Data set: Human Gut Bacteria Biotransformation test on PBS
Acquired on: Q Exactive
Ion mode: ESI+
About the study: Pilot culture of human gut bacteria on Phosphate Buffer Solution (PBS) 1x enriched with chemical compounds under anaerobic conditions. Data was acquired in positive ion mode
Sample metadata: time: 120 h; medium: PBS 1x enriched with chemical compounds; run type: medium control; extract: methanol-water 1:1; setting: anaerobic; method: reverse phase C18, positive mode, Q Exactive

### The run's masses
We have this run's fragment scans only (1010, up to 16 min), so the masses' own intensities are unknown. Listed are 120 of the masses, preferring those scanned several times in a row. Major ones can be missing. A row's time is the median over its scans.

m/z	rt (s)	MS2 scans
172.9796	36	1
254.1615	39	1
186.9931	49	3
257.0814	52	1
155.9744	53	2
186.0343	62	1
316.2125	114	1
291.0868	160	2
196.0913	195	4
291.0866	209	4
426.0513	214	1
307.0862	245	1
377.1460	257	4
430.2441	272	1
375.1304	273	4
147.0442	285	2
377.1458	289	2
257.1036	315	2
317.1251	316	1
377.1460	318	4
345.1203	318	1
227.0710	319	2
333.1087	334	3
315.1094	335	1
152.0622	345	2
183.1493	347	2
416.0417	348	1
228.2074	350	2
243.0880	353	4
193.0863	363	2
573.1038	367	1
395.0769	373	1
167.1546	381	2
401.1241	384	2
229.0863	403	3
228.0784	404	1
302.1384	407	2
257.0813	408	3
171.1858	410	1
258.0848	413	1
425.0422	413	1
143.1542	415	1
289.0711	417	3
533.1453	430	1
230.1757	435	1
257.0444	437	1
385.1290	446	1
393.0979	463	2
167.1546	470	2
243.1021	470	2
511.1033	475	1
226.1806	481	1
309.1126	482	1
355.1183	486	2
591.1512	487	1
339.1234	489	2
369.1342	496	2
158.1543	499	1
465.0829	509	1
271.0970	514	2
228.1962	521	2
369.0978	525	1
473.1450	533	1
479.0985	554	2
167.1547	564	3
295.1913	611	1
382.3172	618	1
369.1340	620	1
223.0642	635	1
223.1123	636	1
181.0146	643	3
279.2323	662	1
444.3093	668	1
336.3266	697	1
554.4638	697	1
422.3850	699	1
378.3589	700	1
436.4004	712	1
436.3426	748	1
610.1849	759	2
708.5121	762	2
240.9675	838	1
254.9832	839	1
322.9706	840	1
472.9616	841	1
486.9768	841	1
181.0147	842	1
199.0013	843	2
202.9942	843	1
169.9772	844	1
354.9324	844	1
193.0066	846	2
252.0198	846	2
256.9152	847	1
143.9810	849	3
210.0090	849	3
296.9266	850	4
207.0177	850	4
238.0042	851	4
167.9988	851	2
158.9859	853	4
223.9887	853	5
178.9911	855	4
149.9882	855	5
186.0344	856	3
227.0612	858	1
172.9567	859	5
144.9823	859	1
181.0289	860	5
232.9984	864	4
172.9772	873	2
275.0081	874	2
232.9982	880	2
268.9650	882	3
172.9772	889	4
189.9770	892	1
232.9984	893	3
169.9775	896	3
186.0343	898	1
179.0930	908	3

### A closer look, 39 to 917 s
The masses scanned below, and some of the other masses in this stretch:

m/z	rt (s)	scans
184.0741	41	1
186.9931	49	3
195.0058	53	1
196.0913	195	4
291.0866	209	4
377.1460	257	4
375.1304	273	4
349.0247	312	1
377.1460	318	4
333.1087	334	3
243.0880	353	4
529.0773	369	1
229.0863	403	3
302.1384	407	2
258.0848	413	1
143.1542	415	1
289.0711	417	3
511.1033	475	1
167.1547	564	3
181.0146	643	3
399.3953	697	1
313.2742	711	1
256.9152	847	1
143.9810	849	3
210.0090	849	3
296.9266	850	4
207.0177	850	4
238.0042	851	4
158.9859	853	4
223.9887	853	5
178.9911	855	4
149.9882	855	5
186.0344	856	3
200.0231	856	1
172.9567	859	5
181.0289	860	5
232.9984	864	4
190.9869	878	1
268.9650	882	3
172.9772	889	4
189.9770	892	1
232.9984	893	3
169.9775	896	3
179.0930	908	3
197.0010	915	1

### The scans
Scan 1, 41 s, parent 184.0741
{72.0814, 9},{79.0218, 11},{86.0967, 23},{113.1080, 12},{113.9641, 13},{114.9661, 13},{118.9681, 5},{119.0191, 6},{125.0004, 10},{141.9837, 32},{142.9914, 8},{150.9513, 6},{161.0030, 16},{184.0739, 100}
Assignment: Ion formula probably C5H15NO4P+. This scan alone may not settle the call.

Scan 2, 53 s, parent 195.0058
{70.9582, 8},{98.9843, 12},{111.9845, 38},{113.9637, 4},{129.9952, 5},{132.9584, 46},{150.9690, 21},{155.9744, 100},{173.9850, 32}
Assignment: Reads as inorganic or metal-containing ion.

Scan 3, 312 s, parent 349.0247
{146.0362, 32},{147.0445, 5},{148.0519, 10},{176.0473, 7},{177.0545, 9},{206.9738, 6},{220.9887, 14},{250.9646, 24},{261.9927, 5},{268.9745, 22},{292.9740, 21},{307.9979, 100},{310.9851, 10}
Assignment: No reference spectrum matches. Formula candidates: C13H9N4O6S+ 0.09.

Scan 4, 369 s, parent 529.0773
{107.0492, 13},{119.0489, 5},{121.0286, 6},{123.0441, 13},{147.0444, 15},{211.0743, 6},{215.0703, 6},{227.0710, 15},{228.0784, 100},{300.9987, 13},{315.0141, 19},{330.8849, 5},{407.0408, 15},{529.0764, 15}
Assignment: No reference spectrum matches. Formula candidates: C28H17O11+ 0.88. Top candidate: [M+H]+ of C28H16O11. Under C28H17O11+: assigned ions: 407.0408 C21H11O9+, 147.0444 C9H7O2+, 121.0286 C7H5O2+, 119.0489 C8H7O+.

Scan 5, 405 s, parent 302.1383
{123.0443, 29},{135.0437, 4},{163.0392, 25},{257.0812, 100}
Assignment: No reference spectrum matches. Formula candidates: C17H20NO4+ 0.51. Top candidate: [M+H]+ of C17H19NO4. Under C17H20NO4+: fragments: 257.0812 C15H13O4+, 163.0392 C9H7O3+, 135.0437 C8H7O2+, 123.0443 C7H7O2+. Losses from the precursor: C2H7N to 257.0812.

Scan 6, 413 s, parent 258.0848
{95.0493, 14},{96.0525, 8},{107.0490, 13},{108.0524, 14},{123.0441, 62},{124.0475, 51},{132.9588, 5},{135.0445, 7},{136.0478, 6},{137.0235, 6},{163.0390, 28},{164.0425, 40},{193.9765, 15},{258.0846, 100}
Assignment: Ion formula probably C15H13O4+. What was isolated is the M+1 isotope of that ion.

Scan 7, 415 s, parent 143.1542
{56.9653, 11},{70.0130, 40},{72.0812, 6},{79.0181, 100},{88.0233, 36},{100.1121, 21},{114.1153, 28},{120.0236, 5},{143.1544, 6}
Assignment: Ion formula probably C8H19N2+. This scan alone may not settle the call. Some main peaks are unassigned, so the spectrum may be mixed.

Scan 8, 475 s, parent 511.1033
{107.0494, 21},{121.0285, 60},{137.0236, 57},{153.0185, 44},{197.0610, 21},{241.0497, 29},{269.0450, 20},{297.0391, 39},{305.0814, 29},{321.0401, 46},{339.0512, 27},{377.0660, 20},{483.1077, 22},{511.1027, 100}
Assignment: C29H19O9+; most likely C29H18O9 as [M+H]+. No structure assigned.
Annotated peaks: 107.0494 = C7H7O+; 121.0285 = C7H5O2+; 137.0236 = C7H5O3+; 153.0185 = C7H5O4+; 241.0497 = C14H9O4+; 269.0450 = C15H9O5+; 297.0391 = C16H9O6+; 305.0814 = C19H13O4+; 339.0512 = C18H11O7+; 377.0660 = C21H13O7+; 483.1077 = C28H19O8+; 511.1027 = precursor

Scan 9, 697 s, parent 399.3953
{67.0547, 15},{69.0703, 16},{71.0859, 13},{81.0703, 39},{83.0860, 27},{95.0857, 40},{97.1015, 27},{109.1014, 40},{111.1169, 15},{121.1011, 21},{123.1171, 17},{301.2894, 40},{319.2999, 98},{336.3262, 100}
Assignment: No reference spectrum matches. Formula candidates: C24H51N2O2+ 0.51. Top candidate: [M+H]+ of C24H50N2O2. Under C24H51N2O2+: assigned product ions: 336.3262 C22H42NO+, 123.1171 C9H15+, 121.1011 C9H13+, 111.1169 C8H15+, 109.1014 C8H13+, 97.1015 C7H13+, 95.0857 C7H11+, 83.0860 C6H11+, 81.0703 C6H9+, 71.0859 C5H11+, 69.0703 C5H9+, 67.0547 C5H7+.

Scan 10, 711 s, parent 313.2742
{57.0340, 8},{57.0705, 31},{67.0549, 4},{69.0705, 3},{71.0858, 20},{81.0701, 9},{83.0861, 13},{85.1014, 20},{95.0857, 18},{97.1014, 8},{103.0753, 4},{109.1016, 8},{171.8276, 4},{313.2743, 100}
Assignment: Likely the lipid MG 16:0 (C19H38O4, [M+H-H2O]+).
Annotated peaks: 57.0340 = C3H5O+; 57.0705 = C4H9+; 67.0549 = C5H7+; 69.0705 = C5H9+; 71.0858 = C5H11+; 81.0701 = C6H9+; 83.0861 = C6H11+; 85.1014 = C6H13+; 95.0857 = C7H11+; 97.1014 = C7H13+; 103.0753 = C5H11O2+; 109.1016 = C8H13+; 313.2743 = precursor

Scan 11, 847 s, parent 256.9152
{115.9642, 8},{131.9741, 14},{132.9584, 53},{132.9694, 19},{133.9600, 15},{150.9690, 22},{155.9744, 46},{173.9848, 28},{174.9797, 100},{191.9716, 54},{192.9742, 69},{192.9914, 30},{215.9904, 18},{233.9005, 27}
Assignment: Reads as inorganic or metal-containing ion.

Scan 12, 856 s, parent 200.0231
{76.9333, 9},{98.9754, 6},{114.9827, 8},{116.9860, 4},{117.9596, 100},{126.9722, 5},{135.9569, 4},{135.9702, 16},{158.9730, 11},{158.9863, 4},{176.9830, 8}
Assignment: Reads as inorganic or metal-containing ion.

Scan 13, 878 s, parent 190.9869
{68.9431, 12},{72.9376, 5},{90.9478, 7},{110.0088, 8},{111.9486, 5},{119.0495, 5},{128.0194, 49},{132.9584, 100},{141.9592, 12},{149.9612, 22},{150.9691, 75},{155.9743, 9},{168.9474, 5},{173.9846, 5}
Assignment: Reads as inorganic or metal-containing ion.

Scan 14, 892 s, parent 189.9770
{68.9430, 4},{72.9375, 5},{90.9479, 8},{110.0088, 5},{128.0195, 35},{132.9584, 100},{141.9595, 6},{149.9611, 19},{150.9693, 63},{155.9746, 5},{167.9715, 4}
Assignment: Reads as inorganic or metal-containing ion.

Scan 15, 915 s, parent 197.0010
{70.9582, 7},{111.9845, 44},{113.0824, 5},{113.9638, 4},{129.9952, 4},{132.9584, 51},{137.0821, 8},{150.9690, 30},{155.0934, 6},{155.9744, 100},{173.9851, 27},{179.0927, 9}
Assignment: Reads as inorganic or metal-containing ion.

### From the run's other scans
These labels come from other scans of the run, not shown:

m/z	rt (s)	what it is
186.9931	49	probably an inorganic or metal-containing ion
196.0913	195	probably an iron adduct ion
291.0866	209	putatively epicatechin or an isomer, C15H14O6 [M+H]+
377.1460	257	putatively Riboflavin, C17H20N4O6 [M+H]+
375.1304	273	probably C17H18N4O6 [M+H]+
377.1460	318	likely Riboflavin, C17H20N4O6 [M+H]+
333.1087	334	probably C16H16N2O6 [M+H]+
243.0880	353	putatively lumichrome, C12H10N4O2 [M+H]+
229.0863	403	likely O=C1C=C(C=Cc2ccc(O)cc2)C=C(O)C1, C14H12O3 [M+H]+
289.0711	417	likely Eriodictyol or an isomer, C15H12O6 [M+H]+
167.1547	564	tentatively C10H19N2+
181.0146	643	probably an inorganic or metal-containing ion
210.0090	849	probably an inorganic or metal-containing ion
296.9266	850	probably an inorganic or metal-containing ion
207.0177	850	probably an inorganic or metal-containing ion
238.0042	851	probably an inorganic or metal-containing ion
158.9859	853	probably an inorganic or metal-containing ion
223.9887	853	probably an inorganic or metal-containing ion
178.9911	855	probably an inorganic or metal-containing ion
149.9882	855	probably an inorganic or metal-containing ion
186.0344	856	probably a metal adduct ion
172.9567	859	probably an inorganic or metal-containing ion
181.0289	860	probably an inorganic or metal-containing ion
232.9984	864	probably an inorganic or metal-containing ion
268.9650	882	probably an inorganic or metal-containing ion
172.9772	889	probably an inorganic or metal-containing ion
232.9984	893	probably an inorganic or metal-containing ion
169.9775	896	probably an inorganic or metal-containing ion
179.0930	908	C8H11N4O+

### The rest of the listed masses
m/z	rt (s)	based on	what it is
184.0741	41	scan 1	tentatively C5H15NO4P+
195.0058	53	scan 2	probably an inorganic or metal-containing ion
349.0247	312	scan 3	no label
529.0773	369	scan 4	no label
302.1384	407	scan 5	no label
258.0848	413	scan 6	perhaps an isotope peak of C15H13O4+
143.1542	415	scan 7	tentatively C8H19N2+ (the spectrum may be mixed)
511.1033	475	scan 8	probably C29H18O9 [M+H]+
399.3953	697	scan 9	no label
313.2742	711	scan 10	likely MG 16:0, C19H38O4 [M+H-H2O]+
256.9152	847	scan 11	probably an inorganic or metal-containing ion
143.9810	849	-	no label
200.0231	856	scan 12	probably an inorganic or metal-containing ion
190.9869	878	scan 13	probably an inorganic or metal-containing ion
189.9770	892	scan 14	probably an inorganic or metal-containing ion
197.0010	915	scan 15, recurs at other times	probably an inorganic or metal-containing ion (perhaps background, or a peak's tail)